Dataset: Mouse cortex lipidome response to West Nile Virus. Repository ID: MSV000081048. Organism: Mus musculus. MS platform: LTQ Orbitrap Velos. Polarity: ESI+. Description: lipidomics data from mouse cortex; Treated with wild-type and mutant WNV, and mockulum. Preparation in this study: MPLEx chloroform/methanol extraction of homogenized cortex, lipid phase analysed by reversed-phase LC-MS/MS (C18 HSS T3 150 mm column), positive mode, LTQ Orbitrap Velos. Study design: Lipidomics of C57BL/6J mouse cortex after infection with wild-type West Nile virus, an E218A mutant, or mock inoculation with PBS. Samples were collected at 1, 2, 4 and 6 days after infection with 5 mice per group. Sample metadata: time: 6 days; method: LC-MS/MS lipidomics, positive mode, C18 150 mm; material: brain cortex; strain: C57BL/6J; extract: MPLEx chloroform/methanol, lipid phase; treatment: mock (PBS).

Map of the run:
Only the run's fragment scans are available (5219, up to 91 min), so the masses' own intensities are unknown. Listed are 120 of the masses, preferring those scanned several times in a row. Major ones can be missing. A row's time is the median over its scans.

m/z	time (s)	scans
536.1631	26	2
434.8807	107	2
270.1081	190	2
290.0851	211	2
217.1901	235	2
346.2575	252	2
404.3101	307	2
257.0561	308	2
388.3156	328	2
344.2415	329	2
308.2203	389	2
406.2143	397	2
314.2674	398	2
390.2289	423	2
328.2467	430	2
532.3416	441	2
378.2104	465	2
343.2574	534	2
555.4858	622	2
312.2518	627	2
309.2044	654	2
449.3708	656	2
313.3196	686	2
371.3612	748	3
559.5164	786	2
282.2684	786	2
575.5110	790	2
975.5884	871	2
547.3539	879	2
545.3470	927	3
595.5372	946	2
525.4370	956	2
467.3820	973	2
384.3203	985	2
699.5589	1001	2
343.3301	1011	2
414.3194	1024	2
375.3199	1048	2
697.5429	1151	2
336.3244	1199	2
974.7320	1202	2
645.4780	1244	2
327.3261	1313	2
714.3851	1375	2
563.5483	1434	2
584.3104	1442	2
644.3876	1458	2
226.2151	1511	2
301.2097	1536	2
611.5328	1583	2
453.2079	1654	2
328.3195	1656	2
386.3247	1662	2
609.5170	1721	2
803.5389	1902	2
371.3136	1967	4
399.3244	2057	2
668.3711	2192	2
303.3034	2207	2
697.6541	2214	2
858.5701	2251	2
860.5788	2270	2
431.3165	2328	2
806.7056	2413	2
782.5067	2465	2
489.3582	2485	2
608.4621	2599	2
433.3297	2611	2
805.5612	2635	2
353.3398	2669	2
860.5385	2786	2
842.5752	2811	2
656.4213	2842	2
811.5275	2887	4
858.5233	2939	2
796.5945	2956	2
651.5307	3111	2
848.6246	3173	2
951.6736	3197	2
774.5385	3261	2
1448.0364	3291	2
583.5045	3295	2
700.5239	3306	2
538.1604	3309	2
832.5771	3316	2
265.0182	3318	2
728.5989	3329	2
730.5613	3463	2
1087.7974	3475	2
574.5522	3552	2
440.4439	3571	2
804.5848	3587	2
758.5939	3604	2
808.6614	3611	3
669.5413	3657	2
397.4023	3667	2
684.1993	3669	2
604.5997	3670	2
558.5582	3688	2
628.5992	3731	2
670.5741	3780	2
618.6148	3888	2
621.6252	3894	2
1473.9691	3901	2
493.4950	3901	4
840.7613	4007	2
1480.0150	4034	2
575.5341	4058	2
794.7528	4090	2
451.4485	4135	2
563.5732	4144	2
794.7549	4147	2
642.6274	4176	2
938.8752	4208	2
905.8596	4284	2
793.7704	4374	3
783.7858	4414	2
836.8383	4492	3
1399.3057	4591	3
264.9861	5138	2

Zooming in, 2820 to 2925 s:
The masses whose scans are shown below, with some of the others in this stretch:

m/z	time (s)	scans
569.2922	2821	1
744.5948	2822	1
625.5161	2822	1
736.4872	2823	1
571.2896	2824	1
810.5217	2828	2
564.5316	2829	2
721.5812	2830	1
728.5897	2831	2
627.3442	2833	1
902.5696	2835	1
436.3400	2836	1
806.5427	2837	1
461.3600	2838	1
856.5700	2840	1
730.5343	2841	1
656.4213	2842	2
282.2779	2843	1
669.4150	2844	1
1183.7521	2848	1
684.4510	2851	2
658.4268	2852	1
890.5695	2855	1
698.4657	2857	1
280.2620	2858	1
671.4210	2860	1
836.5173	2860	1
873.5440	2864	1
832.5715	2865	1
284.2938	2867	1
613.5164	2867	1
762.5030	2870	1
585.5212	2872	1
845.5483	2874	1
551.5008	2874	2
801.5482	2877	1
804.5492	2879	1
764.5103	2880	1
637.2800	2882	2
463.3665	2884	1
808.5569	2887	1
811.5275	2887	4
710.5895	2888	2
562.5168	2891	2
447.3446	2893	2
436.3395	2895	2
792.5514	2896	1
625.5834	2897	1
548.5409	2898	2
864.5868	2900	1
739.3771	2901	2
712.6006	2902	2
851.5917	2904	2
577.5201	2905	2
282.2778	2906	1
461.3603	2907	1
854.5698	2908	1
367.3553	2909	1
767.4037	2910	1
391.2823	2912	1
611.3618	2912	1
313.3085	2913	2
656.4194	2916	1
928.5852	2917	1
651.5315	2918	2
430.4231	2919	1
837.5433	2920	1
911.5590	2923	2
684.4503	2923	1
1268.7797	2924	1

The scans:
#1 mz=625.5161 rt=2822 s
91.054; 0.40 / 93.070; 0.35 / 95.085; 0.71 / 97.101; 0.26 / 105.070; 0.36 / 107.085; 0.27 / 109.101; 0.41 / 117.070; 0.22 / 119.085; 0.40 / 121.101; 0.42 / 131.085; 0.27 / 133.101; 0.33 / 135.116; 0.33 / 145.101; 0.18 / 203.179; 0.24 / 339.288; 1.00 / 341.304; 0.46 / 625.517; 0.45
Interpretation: Tentative composition C41H69O4+. Estimated probability 0.80.
Annotated peaks:
91.054 C7H7+
93.070 C7H9+
95.085 C7H11+
97.101 C7H13+
105.070 C8H9+
107.085 C8H11+
109.101 C8H13+
117.070 C9H9+
119.085 C9H11+
121.101 C9H13+
131.085 C10H11+
133.101 C10H13+
135.116 C10H15+
145.101 C11H13+
203.179 C15H23+
339.288 C21H39O3+
341.304 C21H41O3+
625.517 precursor

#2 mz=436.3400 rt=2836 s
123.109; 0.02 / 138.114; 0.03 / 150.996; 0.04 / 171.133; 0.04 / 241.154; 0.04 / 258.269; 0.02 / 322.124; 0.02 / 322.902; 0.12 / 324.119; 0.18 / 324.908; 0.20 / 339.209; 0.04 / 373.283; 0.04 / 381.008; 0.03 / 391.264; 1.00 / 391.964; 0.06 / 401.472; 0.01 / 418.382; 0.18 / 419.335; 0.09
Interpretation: Tentative composition C26H46NO4+. A better scan would help confirm this. Some main peaks are unassigned, so the spectrum may be mixed.

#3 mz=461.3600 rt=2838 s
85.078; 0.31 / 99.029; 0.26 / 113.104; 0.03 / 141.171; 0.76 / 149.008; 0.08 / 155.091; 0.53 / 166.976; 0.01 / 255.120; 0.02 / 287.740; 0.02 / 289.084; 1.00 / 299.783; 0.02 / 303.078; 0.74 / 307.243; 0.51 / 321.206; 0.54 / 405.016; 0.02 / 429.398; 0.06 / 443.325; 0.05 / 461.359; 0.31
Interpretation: Tentative composition C29H49O4+. This ion alone may not settle the call. Some main peaks are unassigned, so the spectrum may be mixed.

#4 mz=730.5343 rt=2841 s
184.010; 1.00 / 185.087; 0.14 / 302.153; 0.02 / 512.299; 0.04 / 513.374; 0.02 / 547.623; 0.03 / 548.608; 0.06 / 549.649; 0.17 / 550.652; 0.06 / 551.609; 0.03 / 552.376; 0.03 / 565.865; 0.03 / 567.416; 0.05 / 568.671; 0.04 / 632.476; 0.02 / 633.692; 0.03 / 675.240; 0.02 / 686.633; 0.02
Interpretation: Tentative composition C40H77NO8P+. A better scan would help confirm this.

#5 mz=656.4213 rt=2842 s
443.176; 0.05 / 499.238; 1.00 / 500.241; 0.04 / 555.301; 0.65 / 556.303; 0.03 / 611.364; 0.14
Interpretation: Mass differences fit C2H7N to 611.364. Tentative formulas, best first: C31H62NO13+ 0.12. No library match.

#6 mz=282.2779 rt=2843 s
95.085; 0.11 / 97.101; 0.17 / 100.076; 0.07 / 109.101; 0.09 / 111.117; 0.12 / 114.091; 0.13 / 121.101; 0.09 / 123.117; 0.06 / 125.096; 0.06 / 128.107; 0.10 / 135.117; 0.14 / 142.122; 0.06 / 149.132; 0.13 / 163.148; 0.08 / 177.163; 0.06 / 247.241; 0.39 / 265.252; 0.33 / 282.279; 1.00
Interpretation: A weak lead: FA 18:1 amide, C18H35NO, [M+H]+. Estimated probability 0.50.
Annotated peaks:
95.085 C7H11+
97.101 C7H13+
100.076 C5H10NO+
109.101 C8H13+
111.117 C8H15+
114.091 C6H12NO+
121.101 C9H13+
123.117 C9H15+
125.096 C8H13O+
128.107 C7H14NO+
135.117 C10H15+
142.122 C8H16NO+
149.132 C11H17+
247.241 C18H31+
265.252 C18H33O+
282.279 precursor

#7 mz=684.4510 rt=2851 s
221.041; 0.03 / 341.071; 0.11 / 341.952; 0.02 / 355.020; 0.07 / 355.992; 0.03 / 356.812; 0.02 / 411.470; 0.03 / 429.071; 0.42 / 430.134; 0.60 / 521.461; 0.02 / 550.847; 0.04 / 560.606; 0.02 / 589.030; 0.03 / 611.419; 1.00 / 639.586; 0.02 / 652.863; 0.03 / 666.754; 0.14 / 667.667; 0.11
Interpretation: Reads as siloxane background ion. A better scan would help confirm this. Estimated probability 0.93.

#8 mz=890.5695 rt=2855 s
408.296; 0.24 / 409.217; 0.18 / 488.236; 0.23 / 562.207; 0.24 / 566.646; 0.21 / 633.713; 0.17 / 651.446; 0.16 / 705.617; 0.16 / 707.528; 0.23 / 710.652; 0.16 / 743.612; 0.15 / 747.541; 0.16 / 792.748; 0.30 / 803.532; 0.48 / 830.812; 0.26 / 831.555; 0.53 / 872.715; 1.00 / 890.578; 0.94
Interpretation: Tentative composition C46H85NO13P+. This ion alone may not settle the call.

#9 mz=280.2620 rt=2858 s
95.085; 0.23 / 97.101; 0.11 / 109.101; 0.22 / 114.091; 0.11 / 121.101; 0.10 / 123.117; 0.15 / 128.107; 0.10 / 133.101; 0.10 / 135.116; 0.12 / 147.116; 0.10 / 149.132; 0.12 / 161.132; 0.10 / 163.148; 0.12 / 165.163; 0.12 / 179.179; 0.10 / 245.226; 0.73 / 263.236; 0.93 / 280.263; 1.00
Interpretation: Lipid FA 18:2 amide (C18H33NO, [M+H]+); chains and positions are not fixed. Estimated probability 0.91.
Annotated peaks:
95.085 C7H11+
97.101 C7H13+
109.101 C8H13+
114.091 C6H12NO+
121.101 C9H13+
123.117 C9H15+
128.107 C7H14NO+
133.101 C10H13+
135.116 C10H15+
147.116 C11H15+
149.132 C11H17+
163.148 C12H19+
165.163 C12H21+
179.179 C13H23+
245.226 C18H29+
263.236 C18H31O+
280.263 precursor

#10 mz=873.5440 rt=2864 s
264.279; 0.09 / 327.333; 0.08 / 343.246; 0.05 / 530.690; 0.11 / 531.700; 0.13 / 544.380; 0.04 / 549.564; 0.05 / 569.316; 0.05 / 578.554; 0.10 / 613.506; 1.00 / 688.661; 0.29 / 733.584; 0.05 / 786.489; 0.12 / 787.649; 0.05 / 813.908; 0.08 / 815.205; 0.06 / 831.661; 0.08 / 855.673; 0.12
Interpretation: Tentative composition C46H82O13P+. A better scan would help confirm this.

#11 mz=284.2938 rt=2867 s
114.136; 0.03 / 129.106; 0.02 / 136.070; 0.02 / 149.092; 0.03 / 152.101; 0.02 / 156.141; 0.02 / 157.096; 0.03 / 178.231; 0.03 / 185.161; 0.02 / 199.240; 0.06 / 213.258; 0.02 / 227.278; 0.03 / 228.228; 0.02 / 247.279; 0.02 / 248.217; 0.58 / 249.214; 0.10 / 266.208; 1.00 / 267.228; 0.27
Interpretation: Tentative composition C18H38NO+. Some main peaks are unassigned, so the spectrum may be mixed.

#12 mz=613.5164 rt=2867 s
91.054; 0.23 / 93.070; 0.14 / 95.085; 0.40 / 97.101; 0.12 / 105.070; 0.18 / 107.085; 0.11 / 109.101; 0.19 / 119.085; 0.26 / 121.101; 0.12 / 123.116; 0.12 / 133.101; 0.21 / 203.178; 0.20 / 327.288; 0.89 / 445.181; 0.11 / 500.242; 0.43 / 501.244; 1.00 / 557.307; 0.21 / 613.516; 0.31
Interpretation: Tentative composition C40H69O4+. Estimated probability 0.80.
Annotated peaks:
91.054 C7H7+
93.070 C7H9+
95.085 C7H11+
97.101 C7H13+
105.070 C8H9+
107.085 C8H11+
109.101 C8H13+
119.085 C9H11+
121.101 C9H13+
123.116 C9H15+
133.101 C10H13+
203.178 C15H23+
327.288 C20H39O3+
613.516 precursor

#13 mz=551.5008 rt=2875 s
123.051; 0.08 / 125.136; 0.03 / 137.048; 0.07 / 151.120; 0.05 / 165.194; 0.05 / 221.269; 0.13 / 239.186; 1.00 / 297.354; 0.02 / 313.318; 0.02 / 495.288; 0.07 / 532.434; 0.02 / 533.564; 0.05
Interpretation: Composition C35H67O4+; not identified further. A better scan would help confirm this.

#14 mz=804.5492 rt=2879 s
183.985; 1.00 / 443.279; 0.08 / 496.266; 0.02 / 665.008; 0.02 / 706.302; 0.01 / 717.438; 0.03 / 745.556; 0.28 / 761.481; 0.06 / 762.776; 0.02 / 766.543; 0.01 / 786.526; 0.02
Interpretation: Tentative composition C46H79NO8P+. A better scan would help confirm this. Some main peaks are unassigned, so the spectrum may be mixed.

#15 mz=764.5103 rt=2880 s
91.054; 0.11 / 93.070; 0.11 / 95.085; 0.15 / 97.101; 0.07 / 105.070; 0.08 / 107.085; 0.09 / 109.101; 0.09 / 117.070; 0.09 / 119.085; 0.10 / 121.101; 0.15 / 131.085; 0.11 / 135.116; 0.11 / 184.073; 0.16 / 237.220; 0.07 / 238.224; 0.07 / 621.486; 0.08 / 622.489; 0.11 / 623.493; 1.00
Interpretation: Mass differences fit C2H8NO4P to 623.493. Fragments with one fitting formula: 135.116 C10H15+, 131.085 C10H11+, 121.101 C9H13+, 119.085 C9H11+, 117.070 C9H9+, 109.101 C8H13+, 107.085 C8H11+, 105.070 C8H9+, 97.101 C7H13+, 95.085 C7H11+, 93.070 C7H9+, 91.054 C7H7+. No confident formula. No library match.

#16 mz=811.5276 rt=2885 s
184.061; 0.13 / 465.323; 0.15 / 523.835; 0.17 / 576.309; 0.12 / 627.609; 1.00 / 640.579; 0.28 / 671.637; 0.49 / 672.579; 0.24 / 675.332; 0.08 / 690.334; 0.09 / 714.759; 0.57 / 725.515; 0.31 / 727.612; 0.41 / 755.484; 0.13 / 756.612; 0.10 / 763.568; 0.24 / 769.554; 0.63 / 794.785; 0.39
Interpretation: Tentative composition C44H77NO10P+. The selected precursor is its M+1 isotope peak.

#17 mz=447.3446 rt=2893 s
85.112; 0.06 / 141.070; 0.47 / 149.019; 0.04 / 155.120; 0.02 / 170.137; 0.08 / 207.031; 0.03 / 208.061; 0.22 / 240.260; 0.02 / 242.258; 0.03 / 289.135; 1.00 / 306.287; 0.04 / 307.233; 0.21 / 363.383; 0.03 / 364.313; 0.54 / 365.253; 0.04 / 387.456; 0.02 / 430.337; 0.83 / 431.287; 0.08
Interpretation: Tentative composition C28H47O4+. A better scan would help confirm this. Some main peaks are unassigned, so the spectrum may be mixed.

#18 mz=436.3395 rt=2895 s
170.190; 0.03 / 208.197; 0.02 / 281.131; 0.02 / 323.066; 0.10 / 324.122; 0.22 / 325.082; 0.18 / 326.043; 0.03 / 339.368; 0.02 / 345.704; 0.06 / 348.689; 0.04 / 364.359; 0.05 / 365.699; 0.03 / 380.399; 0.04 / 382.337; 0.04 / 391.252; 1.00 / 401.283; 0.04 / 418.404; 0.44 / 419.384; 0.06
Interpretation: Tentative composition C26H46NO4+. A better scan would help confirm this. Some main peaks are unassigned, so the spectrum may be mixed.

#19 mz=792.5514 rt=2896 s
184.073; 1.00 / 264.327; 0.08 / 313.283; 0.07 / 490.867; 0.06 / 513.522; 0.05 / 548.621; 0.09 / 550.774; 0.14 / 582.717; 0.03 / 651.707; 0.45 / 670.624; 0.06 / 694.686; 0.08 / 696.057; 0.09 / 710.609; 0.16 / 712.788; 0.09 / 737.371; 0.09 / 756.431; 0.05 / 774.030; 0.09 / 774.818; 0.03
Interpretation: Tentative composition C45H79NO8P+. Estimated probability 0.79.
Annotated peaks:
184.073 C5H15NO4P+
513.522 C33H69O3+

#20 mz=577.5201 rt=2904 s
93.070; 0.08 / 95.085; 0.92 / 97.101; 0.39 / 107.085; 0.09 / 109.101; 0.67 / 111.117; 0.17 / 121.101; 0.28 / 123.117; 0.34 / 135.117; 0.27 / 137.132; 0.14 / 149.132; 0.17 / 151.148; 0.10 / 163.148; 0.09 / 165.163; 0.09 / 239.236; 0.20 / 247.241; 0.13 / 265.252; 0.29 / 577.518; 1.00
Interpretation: Likely formula C37H70O5 ([M+H-H2O]+, ion C37H69O4+). Estimated probability 0.95.
Annotated peaks:
93.070 C7H9+
95.085 C7H11+
97.101 C7H13+
107.085 C8H11+
109.101 C8H13+
111.117 C8H15+
121.101 C9H13+
123.117 C9H15+
135.117 C10H15+
137.132 C10H17+
149.132 C11H17+
151.148 C11H19+
163.148 C12H19+
165.163 C12H21+
239.236 C16H31O+
247.241 C18H31+
265.252 C18H33O+
577.518 precursor

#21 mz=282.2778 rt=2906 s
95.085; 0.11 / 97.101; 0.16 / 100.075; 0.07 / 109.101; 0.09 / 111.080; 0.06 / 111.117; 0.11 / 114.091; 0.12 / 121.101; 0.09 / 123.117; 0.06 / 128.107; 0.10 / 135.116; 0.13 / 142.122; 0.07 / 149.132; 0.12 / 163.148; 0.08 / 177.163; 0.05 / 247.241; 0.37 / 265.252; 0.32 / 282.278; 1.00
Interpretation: A weak lead: FA 18:1 amide, C18H35NO, [M+H]+. Estimated probability 0.50.
Annotated peaks:
95.085 C7H11+
97.101 C7H13+
100.075 C5H10NO+
109.101 C8H13+
111.080 C7H11O+
111.117 C8H15+
114.091 C6H12NO+
121.101 C9H13+
123.117 C9H15+
128.107 C7H14NO+
135.116 C10H15+
142.122 C8H16NO+
149.132 C11H17+
247.241 C18H31+
265.252 C18H33O+
282.278 precursor

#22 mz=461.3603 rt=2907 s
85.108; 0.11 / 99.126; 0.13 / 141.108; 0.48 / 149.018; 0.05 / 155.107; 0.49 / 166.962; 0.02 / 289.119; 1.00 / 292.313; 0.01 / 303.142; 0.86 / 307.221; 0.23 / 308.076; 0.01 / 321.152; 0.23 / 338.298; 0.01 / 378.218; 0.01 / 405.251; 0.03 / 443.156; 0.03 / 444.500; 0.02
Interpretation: Composition C29H49O4+; not identified further. A better scan would help confirm this. Some main peaks are unassigned, so the spectrum may be mixed.

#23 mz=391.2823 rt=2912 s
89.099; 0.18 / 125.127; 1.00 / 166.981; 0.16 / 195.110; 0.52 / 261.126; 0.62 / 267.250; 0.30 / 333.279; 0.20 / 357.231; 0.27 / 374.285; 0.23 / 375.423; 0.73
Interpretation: Likely formula C24H38O4 ([M+H]+, ion C24H39O4+). Some main peaks are unassigned, so the spectrum may be mixed.

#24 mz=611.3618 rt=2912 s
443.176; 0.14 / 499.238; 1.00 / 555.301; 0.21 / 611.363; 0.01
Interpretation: Tentative composition C40H52O3P+. Estimated probability 0.66.
Candidates for C40H51O3P [M+H]+, with the chance of each:
CC(C)(C)c1ccc(OP(Oc2ccc(-c3ccccc3)cc2)Oc2ccc(C(C)(C)C)cc2C(C)(C)C)c(C(C)(C)C)c1 (in silico) (0.10)
other (0.90)
Annotated peaks:
443.176 C28H28O3P+
499.238 C32H36O3P+
555.301 C36H44O3P+
611.363 precursor

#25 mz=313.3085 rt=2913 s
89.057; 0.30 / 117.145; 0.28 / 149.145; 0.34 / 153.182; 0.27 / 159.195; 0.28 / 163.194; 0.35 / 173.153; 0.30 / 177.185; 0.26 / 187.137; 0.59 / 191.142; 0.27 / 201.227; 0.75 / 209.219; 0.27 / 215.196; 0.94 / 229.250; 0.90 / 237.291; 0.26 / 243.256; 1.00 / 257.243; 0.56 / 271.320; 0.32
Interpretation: Tentative composition C20H41O2+. Some main peaks are unassigned, so the spectrum may be mixed.

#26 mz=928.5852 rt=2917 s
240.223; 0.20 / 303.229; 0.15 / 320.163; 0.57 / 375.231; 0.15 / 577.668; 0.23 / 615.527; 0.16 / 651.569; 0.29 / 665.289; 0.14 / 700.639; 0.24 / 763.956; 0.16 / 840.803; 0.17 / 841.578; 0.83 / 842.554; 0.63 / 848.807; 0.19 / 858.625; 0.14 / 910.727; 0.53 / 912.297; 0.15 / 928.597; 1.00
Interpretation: Tentative composition C49H87NO13P+. This ion alone may not settle the call.

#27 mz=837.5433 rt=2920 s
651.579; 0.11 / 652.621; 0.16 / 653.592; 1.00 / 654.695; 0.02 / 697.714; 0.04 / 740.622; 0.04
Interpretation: Tentative composition C46H79NO10P+. The selected precursor is its M+1 isotope peak.

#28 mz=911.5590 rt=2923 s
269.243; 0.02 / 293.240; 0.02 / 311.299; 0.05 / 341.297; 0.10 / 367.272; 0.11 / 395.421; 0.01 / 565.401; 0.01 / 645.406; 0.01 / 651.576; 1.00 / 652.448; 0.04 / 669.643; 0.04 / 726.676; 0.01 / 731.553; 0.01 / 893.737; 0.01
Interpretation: Composition C49H84O13P+; not identified further. A better scan would help confirm this.

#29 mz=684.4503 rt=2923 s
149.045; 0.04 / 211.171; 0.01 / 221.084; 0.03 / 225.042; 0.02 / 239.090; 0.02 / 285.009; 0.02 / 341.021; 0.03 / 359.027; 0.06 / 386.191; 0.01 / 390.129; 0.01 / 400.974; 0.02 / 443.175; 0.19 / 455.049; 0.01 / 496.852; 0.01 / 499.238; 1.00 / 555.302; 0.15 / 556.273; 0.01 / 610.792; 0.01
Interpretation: Reads as siloxane background ion. A better scan would help confirm this. Estimated probability 0.93.

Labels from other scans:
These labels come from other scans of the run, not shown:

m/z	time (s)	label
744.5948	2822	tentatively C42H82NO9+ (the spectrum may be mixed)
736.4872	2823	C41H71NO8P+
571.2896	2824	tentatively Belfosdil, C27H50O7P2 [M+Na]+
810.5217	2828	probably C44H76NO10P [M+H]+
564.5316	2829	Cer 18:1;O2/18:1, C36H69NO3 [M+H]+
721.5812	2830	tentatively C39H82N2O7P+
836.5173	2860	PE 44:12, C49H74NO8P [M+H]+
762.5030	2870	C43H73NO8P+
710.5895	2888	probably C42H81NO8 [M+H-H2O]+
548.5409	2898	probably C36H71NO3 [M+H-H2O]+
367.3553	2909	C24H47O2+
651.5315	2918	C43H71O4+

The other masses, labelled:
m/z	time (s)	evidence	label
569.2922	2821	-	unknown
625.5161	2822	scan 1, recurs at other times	tentatively C41H69O4+ (perhaps background, or a peak's tail)
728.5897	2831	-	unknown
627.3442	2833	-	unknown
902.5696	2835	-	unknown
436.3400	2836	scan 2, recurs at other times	tentatively C26H46NO4+ (the spectrum may be mixed) (perhaps background, or a peak's tail)
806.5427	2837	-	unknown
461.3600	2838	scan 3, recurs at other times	tentatively C29H49O4+ (the spectrum may be mixed) (perhaps background, or a peak's tail)
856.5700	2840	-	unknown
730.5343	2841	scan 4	tentatively C40H77NO8P+
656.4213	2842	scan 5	unknown
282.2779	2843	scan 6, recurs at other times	tentatively FA 18:1 amide, C18H35NO [M+H]+, usually a lab contaminant (perhaps background, or a peak's tail)
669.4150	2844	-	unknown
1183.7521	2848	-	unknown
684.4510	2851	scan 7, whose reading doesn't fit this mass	unknown
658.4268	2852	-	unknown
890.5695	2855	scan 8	tentatively C46H85NO13P+
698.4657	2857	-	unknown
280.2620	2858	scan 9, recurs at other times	FA 18:2 amide, C18H33NO [M+H]+ (perhaps background, or a peak's tail)
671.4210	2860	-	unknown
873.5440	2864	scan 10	tentatively C46H82O13P+
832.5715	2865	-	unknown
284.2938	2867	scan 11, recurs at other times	tentatively C18H38NO+ (the spectrum may be mixed) (perhaps background, or a peak's tail)
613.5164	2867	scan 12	tentatively C40H69O4+
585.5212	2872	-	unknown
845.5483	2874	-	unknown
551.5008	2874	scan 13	probably C35H67O4+
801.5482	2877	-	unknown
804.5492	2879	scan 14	tentatively C46H79NO8P+ (the spectrum may be mixed)
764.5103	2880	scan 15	unknown
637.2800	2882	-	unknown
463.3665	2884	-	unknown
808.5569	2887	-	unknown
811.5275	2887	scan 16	perhaps an isotope peak of C44H77NO10P+
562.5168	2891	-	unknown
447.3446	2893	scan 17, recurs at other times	tentatively C28H47O4+ (the spectrum may be mixed) (perhaps background, or a peak's tail)
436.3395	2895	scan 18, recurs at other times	tentatively C26H46NO4+ (the spectrum may be mixed) (perhaps background, or a peak's tail)
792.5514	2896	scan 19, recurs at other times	tentatively C45H79NO8P+ (perhaps background, or a peak's tail)
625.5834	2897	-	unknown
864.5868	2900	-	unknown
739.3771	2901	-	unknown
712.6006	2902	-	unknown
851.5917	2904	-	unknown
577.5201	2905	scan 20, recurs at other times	probably C37H70O5 [M+H-H2O]+ (perhaps background, or a peak's tail)
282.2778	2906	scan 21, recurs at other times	tentatively FA 18:1 amide, C18H35NO [M+H]+, usually a lab contaminant (perhaps background, or a peak's tail)
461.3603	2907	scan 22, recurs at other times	probably C29H49O4+ (the spectrum may be mixed) (perhaps background, or a peak's tail)
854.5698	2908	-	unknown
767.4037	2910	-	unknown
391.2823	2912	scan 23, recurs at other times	probably C24H38O4 [M+H]+ (the spectrum may be mixed) (perhaps background, or a peak's tail)
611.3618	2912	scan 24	tentatively C40H52O3P+
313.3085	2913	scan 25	tentatively C20H41O2+ (the spectrum may be mixed)
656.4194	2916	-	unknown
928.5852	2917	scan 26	tentatively C49H87NO13P+
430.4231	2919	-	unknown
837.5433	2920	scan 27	perhaps an isotope peak of C46H79NO10P+
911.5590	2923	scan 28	probably C49H84O13P+
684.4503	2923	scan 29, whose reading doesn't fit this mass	unknown
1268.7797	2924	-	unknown